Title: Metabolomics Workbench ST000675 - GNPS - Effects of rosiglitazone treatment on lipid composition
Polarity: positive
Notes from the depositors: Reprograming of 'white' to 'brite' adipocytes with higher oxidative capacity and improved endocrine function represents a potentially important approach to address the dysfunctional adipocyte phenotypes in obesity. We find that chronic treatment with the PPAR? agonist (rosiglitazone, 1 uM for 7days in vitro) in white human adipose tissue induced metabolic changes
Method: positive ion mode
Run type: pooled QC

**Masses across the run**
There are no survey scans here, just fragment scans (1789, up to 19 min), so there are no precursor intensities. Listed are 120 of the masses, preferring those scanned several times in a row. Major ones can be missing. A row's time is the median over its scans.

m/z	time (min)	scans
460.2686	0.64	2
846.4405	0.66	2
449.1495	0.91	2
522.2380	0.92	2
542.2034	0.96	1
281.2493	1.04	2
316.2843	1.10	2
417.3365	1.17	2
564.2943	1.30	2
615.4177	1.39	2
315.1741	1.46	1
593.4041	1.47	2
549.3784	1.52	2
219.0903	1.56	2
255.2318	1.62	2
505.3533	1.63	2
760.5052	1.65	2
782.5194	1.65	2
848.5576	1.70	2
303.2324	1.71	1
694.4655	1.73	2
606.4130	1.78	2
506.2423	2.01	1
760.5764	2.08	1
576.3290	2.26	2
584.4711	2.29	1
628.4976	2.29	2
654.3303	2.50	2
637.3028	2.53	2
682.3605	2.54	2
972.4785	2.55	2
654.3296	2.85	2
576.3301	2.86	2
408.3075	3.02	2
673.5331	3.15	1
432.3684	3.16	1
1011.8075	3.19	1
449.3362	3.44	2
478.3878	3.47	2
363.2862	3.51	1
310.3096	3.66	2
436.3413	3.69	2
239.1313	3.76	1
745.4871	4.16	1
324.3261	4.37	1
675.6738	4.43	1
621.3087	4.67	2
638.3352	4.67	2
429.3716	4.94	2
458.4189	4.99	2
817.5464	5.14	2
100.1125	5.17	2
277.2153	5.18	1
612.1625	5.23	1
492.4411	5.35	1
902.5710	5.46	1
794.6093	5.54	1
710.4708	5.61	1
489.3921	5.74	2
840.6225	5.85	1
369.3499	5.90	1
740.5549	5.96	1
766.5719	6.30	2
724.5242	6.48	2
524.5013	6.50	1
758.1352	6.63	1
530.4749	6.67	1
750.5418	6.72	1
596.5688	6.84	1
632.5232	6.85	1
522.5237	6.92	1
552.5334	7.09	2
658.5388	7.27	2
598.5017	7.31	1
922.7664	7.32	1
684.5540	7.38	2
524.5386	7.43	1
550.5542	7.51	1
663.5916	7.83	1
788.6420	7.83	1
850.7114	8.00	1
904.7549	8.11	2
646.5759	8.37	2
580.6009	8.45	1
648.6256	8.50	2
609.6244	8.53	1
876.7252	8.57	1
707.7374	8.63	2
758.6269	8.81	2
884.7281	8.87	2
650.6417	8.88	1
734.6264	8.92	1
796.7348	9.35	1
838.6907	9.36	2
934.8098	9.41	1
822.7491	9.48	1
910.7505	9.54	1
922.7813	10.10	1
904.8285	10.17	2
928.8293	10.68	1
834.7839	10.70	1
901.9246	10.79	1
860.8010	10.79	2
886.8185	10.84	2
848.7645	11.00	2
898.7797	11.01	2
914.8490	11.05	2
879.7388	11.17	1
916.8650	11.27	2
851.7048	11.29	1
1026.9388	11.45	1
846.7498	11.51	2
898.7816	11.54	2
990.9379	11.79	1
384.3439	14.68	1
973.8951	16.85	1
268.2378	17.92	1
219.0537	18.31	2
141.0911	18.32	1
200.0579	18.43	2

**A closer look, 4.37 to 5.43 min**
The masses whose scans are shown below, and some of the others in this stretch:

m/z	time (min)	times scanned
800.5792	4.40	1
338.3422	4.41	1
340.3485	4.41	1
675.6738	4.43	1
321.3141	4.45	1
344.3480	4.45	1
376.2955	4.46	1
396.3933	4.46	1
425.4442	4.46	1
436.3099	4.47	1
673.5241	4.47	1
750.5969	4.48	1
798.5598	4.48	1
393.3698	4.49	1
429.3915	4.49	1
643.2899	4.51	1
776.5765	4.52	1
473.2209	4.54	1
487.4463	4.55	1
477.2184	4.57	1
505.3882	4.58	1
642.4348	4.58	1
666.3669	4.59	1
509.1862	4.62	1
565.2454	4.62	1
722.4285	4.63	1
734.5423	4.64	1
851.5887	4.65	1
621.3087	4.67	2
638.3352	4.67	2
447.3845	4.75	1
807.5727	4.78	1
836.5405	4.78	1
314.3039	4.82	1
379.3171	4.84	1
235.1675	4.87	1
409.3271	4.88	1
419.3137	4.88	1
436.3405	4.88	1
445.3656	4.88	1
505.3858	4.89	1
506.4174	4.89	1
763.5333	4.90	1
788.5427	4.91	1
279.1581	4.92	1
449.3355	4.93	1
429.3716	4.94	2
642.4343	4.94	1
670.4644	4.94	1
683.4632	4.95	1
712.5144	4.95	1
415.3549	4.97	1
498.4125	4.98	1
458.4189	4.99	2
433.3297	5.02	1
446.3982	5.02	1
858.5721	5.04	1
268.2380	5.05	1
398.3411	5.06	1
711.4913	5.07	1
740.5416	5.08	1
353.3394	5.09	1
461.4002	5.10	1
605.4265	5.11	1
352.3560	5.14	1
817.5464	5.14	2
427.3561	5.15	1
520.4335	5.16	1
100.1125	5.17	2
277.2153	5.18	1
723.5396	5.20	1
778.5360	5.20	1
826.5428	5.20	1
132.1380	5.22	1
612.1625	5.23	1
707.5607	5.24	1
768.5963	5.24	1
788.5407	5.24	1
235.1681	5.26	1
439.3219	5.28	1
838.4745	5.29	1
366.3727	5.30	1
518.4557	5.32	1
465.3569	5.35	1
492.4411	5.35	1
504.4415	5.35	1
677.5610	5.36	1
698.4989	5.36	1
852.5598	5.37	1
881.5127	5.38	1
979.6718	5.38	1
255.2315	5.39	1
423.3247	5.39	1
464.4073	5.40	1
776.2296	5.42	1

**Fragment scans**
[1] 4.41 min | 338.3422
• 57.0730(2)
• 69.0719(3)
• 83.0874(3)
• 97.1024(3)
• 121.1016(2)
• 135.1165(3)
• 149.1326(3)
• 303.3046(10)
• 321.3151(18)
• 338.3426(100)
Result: Composition C22H44NO+; not identified further. Class: Fatty Acyls.
Annotated peaks: 338.3426 precursor; 321.3151 C22H41O+ (loss of NH3); 303.3046 C22H39+ (loss of H2O + NH3); 149.1326 C11H17+; 135.1165 C10H15+; 121.1016 C9H13+

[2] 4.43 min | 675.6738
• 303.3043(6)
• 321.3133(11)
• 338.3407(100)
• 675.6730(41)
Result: Composition C44H87N2O2+; not identified further. Class: Fatty Acyls.
Annotated peaks: 675.6730 precursor; 338.3407 C22H44NO+; 321.3133 C22H41O+; 303.3043 C22H39+

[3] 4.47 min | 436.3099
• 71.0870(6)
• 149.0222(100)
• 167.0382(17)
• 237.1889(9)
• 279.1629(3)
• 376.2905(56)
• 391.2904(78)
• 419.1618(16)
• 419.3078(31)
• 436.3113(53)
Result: Precursor loses CH3NO to 391.2904, C2H4O2 to 376.2905.

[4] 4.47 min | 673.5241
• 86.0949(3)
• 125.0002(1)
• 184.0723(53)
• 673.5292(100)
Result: C37H74N2O6P+; most likely C37H73N2O6P as [M+H]+. No structure assigned. Class: Sphingolipids.
Annotated peaks: 673.5292 precursor; 184.0723 C5H15NO4P+

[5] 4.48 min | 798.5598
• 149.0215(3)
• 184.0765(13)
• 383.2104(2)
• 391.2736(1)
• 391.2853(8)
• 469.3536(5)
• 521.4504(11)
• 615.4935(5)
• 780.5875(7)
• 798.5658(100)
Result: C44H81NO9P+; most likely C44H80NO9P as [M+H]+. No structure assigned. Class: Glycerophospholipids.
Annotated peaks: 798.5658 precursor; 469.3536 C27H49O6+; 391.2853 C24H39O4+; 383.2104 C23H29NO4+•; 184.0765 C12H10NO+

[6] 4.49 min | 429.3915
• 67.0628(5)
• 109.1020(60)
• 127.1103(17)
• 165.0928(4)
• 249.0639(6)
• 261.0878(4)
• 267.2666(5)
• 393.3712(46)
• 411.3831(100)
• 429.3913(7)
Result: C26H53O4+; most likely C26H52O4 as [M+H]+. No structure assigned. Class: Fatty Acyls.
Annotated peaks: 429.3913 precursor; 411.3831 C26H51O3+ (loss of H2O); 393.3712 C26H49O2+ (loss of 2 H2O); 267.2666 C18H35O+; 109.1020 C8H13+

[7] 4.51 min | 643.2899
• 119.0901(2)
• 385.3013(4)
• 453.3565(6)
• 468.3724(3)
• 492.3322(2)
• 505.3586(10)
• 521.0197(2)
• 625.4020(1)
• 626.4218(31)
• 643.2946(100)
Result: Composition C33H50NaO7P2+; not identified further. Another ion of the same compound would help confirm this.

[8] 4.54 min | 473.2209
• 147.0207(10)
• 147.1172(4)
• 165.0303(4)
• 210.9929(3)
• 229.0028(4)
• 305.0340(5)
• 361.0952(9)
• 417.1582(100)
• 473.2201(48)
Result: Precursor loses C4H8 to 417.1582. Formula candidates: C23H39O6P2+ 0.12.

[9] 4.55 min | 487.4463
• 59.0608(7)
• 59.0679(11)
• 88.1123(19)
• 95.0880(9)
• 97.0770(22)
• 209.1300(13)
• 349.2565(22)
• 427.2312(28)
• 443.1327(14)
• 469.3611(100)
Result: Small ions: 97.0770 C5H9N2+, 88.1123 C5H14N+, 59.0608 C2H7N2+.

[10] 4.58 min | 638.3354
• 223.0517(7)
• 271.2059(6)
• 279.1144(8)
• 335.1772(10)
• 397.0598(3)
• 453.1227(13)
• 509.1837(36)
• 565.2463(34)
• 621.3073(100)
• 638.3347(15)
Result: Ion formula probably C33H54NO7P2+.
Annotated peaks: 638.3347 precursor; 621.3073 C33H51O7P2+ (loss of NH3); 565.2463 C29H43O7P2+ (loss of C4H11N); 509.1837 C25H35O7P2+; 453.1227 C21H27O7P2+; 335.1772 C19H28O3P+; 279.1144 C15H20O3P+; 271.2059 C19H27O+; 223.0517 C11H12O3P+
Candidates for C33H50O7P2 [M+NH4]+, with the chance of each: CC(C)(C)c1ccc(OP2OCC3(CO2)COP(=O)(Oc2ccc(C(C)(C)C)cc2C(C)(C)C)OC3)c(C(C)(C)C)c1 (38%); not listed (62%)

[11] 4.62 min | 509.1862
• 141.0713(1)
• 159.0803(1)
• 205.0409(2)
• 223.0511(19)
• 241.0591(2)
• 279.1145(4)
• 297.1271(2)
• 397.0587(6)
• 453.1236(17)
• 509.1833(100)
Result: Likely metal adduct ion.

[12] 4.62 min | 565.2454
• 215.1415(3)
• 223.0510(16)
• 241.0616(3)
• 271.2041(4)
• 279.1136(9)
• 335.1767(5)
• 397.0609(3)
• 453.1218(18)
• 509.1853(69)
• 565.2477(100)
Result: Ion formula probably C29H43O7P2+.
Annotated peaks: 565.2477 precursor; 509.1853 C25H35O7P2+ (loss of C4H8); 453.1218 C21H27O7P2+; 397.0609 C17H19O7P2+; 271.2041 C19H27O+; 223.0510 C11H12O3P+

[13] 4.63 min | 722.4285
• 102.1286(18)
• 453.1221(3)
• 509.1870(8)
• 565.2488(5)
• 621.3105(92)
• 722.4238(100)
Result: Small ions: 102.1286 C6H16N+. Formula candidates: C35H64NO14+ 0.34.

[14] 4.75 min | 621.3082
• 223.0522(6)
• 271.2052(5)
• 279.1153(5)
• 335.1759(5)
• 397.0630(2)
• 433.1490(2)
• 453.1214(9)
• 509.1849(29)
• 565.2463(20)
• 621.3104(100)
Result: C33H51O7P2+; most likely C33H50O7P2 as [M+H]+. No structure assigned. Class: Benzene and substituted derivatives.
Annotated peaks: 621.3104 precursor; 565.2463 C29H43O7P2+ (loss of C4H8); 509.1849 C25H35O7P2+; 453.1214 C21H27O7P2+; 271.2052 C19H27O+; 223.0522 C11H12O3P+

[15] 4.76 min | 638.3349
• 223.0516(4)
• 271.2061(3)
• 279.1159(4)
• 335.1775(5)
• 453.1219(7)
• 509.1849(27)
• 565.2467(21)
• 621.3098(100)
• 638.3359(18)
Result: Elutes with scan 14, and the two masses fit one molecule, C33H50O7P2, as [M+H]+ there and [M+NH4]+ here. That would make the ion C33H54NO7P2+.
Annotated peaks: 638.3359 precursor; 621.3098 C33H51O7P2+ (loss of NH3); 565.2467 C29H43O7P2+ (loss of C4H11N); 509.1849 C25H35O7P2+; 453.1219 C21H27O7P2+
Candidates for C33H50O7P2 [M+NH4]+, with the chance of each: CC(C)(C)c1ccc(OP2OCC3(CO2)COP(=O)(Oc2ccc(C(C)(C)C)cc2C(C)(C)C)OC3)c(C(C)(C)C)c1 (38%); not listed (62%)

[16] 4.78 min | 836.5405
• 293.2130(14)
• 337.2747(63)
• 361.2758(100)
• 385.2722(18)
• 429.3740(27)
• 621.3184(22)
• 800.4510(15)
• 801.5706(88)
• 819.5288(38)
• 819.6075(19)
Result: Ion formula probably C46H79NO10P+. Class: Glycerophospholipids.
Annotated peaks: 621.3184 C33H50O9P+; 429.3740 C29H49O2+; 337.2747 C21H37O3+

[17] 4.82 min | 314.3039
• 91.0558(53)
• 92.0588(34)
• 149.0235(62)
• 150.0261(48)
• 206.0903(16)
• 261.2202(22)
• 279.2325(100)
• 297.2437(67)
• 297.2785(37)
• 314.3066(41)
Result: Composition C19H40NO2+; not identified further. Much of the strong signal is not assigned to this ion.

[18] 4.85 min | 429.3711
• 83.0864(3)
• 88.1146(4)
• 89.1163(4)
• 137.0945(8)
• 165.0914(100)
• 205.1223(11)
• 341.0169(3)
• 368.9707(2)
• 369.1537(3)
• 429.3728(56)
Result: Composition C29H49O2+; not identified further. A better scan would help confirm this.
Annotated peaks: 429.3728 precursor; 205.1223 C13H17O2+; 165.0914 C10H13O2+

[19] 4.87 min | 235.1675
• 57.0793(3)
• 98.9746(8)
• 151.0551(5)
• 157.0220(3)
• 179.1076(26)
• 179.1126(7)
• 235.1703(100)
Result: Ion formula probably C15H23O2+. A better scan would help confirm this.

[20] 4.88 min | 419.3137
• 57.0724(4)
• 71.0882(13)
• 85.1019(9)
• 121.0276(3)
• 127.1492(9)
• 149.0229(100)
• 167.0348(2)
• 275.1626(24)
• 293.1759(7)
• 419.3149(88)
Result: Composition C26H43O4+; not identified further. Class: Benzene and substituted derivatives.
Annotated peaks: 419.3149 precursor; 293.1759 C17H25O4+; 275.1626 C17H23O3+; 149.0229 C8H5O3+; 85.1019 C6H13+

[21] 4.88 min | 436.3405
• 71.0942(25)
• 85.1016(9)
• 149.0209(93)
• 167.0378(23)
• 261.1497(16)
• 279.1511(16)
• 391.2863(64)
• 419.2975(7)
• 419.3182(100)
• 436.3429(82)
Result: Composition C26H46NO4+; not identified further. A better scan would help confirm this.

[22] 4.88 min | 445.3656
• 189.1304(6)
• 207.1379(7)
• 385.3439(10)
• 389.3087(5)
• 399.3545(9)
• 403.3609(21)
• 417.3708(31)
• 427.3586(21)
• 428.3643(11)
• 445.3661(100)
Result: Composition C29H49O3+; not identified further.
Annotated peaks: 445.3661 precursor; 428.3643 C29H48O2+•; 427.3586 C29H47O2+ (loss of H2O); 417.3708 C28H49O2+ (loss of CO); 207.1379 C13H19O2+
Candidates for C29H48O3 [M+H]+, with the chance of each: CC(=O)Oc1cc(C)c2c(c1)CCC(C)(CCCC(C)CCCC(C)CCCC(C)C)O2 (10%); CC(=CCC1=C(C)C(=O)C2(C)OC2(C)C1=O)CCCC(C)CCCC(C)CCCC(C)C (4%); not listed (86%)

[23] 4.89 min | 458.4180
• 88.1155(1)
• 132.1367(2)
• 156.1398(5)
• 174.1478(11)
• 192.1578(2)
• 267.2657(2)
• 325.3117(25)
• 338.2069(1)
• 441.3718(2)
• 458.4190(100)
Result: Ion formula probably C27H56NO4+. The call may need more than this one scan.
Annotated peaks: 458.4190 precursor; 325.3117 C21H41O2+; 174.1478 C9H20NO2+

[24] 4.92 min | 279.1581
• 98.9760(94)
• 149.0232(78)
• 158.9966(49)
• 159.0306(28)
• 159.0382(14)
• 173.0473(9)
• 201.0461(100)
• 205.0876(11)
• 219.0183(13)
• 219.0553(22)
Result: Reads as calcium adduct ion (CaC10H27N2O4+).

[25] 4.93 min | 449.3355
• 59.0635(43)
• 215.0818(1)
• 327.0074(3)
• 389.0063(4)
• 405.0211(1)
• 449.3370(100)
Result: Ion formula probably C29H46NaO2+. Another ion of the same compound would help confirm this.

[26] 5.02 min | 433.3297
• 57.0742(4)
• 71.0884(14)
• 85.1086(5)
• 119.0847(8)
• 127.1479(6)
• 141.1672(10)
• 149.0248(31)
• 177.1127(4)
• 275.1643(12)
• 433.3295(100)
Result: Composition C27H45O4+; not identified further. A better scan would help confirm this.

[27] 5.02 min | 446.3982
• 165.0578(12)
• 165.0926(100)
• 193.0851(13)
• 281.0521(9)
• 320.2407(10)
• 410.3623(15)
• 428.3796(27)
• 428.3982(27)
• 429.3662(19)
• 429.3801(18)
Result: Ion formula probably C29H52NO2+. A better scan would help confirm this.

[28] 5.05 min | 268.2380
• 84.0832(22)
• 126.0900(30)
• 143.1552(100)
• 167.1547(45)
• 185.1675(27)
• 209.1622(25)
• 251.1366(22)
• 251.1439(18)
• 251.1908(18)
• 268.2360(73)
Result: Small ions: 167.1547 C10H19N2+, 143.1552 C8H19N2+.

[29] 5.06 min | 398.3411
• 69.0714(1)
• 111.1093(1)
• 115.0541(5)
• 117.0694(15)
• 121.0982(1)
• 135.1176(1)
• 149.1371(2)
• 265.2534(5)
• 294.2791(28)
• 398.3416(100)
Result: C27H44NO+; most likely C27H43NO as [M+H]+. No structure assigned.
Annotated peaks: 398.3416 precursor; 294.2791 C19H36NO+; 265.2534 C18H33O+; 135.1176 C10H15+; 117.0694 C9H9+; 115.0541 C9H7+
Candidates for C27H43NO [M+H]+, with the chance of each: N-[(4-ethenylphenyl)methyl]octadec-9-enamide, C=Cc1ccc(CNC(=O)CCCCCCCC=CCCCCCCCC)cc1 (13%); CCCCCCCCC=CCCCCCCCC(=O)NCC=Cc1ccccc1 (in silico) (3%); not listed (84%)

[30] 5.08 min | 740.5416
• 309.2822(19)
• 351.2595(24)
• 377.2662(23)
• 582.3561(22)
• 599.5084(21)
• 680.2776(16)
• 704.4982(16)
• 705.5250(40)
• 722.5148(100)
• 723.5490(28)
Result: Ion formula probably C38H79NO10P+.

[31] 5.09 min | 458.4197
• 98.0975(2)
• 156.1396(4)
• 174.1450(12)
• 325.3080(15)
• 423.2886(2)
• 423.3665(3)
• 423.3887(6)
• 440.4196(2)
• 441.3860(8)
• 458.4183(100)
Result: Ion formula probably C27H56NO4+. A better scan would help confirm this.

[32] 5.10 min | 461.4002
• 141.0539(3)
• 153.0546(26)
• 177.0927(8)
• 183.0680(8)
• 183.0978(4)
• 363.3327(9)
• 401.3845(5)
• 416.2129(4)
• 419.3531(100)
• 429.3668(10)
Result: Ion formula probably C30H53O3+. A better scan would help confirm this.
Annotated peaks: 419.3531 C27H47O3+ (loss of C3H6); 153.0546 C8H9O3+
Candidates for C30H52O3 [M+H]+, with the chance of each: COC1(OC)CCC2(C)C(C1)C(=O)CC1C2CCC2(C)C(C(C)CCC(C)C(C)C)CCC12 (15%); COCc1c(C)c(C)c(O)c2c1OC(C)(CCCC(C)CCCC(C)CCCC(C)C)CC2 (5%); COCc1c(C)c2c(c(C)c1O)CCC(C)(CCCC(C)CCCC(C)CCCC(C)C)O2 (3%); not listed (77%)

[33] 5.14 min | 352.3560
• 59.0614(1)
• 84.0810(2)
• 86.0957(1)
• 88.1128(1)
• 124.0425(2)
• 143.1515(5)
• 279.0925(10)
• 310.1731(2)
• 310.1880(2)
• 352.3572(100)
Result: Small ions: 88.1128 C5H14N+, 86.0957 C5H12N+, 84.0810 C5H10N+.

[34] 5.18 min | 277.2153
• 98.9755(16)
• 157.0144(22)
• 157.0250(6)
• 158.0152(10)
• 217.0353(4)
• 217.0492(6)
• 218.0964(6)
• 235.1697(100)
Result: Precursor loses C3H6 to 235.1697. Formula candidates: C18H29O2+ 0.15.

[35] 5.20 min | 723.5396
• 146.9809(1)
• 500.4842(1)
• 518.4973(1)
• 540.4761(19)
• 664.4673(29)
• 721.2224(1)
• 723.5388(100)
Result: A weak lead: SM 34:2;O2, C39H77N2O6P, [M+Na]+.
Annotated peaks: 723.5388 precursor; 664.4673 C36H68NNaO6P+ (loss of C3H9N)

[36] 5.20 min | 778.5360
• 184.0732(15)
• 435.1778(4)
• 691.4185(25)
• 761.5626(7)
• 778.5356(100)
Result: Ion formula probably C44H77NO8P+.

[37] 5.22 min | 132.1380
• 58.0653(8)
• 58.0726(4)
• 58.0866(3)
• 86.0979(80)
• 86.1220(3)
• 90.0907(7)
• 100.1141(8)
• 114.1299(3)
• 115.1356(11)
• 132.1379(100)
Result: Composition C7H18NO+; not identified further. A better scan would help confirm this.

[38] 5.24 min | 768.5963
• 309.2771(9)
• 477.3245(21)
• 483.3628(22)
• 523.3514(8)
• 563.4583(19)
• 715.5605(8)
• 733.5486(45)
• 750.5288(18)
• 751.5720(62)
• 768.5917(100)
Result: Precursor loses NH3 to 751.5720.

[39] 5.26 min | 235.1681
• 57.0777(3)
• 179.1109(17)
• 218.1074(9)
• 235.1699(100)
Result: Composition C15H23O2+; not identified further. A better scan would help confirm this.

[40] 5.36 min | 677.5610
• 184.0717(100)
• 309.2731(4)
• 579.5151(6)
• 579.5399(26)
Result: Ion formula probably C37H78N2O6P+. A better scan would help confirm this.

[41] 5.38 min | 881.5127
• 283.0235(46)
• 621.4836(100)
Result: Likely the lipid PI 36:4 (C45H79O13P, [M+Na]+). A better scan would help confirm this.

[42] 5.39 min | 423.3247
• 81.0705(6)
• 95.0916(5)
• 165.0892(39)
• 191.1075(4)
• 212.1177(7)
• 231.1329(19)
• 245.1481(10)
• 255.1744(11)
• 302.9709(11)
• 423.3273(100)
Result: Ion formula probably C29H43O2+.

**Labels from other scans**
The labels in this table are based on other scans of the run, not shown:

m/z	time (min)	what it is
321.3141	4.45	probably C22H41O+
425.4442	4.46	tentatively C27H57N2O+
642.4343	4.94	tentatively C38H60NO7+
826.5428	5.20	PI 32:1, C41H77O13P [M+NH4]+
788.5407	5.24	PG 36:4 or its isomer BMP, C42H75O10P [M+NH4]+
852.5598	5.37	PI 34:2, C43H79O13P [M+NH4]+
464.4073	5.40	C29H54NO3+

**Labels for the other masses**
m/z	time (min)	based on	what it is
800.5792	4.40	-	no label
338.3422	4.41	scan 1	C22H44NO+
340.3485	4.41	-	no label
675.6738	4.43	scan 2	C44H87N2O2+
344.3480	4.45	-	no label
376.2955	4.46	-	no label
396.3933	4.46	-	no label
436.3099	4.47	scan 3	no label
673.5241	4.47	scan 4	probably C37H73N2O6P [M+H]+
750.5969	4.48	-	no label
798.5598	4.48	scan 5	probably C44H80NO9P [M+H]+
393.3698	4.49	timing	probably [M+H-2H2O]+ of the molecule that gives 429.3915 (C26H52O4)
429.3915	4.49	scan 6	probably C26H52O4 [M+H]+
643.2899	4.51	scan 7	probably C33H50NaO7P2+
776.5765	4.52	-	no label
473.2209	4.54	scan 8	no label
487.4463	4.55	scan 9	no label
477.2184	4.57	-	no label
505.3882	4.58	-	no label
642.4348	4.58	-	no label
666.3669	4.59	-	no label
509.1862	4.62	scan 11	probably a metal adduct ion
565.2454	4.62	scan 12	tentatively C29H43O7P2+
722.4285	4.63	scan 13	no label
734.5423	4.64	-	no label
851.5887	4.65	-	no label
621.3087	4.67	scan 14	probably C33H50O7P2 [M+H]+
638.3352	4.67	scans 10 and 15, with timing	probably [M+NH4]+ of the molecule that gives 621.3087 (C33H50O7P2)
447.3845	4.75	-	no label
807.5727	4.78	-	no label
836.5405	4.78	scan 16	tentatively C46H79NO10P+
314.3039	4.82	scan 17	probably C19H40NO2+ (the spectrum may be mixed)
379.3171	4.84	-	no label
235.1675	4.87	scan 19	tentatively C15H23O2+
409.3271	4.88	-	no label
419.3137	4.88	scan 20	C26H43O4+
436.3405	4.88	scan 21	probably C26H46NO4+
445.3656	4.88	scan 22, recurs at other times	C29H49O3+ (perhaps background, or a peak's tail)
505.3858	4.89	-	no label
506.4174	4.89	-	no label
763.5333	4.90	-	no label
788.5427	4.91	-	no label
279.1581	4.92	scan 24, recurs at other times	probably a calcium adduct ion (perhaps background, or a peak's tail)
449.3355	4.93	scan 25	tentatively C29H46NaO2+
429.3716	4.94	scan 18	probably C29H49O2+
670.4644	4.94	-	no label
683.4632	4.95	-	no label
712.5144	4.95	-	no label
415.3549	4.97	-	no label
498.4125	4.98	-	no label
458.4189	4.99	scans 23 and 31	tentatively C27H56NO4+
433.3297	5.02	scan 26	probably C27H45O4+
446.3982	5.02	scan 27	tentatively C29H52NO2+
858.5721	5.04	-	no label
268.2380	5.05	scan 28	no label
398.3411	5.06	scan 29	probably C27H43NO [M+H]+
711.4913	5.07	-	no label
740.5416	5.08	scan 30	tentatively C38H79NO10P+
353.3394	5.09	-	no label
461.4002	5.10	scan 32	tentatively C30H53O3+
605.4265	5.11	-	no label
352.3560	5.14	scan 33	no label
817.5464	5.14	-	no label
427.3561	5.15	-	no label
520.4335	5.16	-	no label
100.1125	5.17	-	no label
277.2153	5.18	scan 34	no label
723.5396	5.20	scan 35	tentatively SM 34:2;O2, C39H77N2O6P [M+Na]+
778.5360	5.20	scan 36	tentatively C44H77NO8P+
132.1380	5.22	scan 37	probably C7H18NO+
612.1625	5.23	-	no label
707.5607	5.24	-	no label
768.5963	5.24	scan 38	no label
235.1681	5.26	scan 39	probably C15H23O2+
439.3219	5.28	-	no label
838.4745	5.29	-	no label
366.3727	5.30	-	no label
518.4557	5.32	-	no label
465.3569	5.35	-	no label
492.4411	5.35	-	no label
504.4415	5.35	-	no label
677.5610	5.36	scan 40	tentatively C37H78N2O6P+
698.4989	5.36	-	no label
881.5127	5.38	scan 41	likely PI 36:4, C45H79O13P [M+Na]+
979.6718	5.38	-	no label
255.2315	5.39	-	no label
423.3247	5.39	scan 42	tentatively C29H43O2+
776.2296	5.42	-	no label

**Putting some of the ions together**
- At 4.49 min, 2 masses probably come from one molecule, C26H52O4: 429.3915 [M+H]+ and 393.3698 [M+H-2H2O]+.
- At 4.67 min, 2 masses probably come from one molecule, C33H50O7P2: 621.3087 [M+H]+ and 638.3352 [M+NH4]+.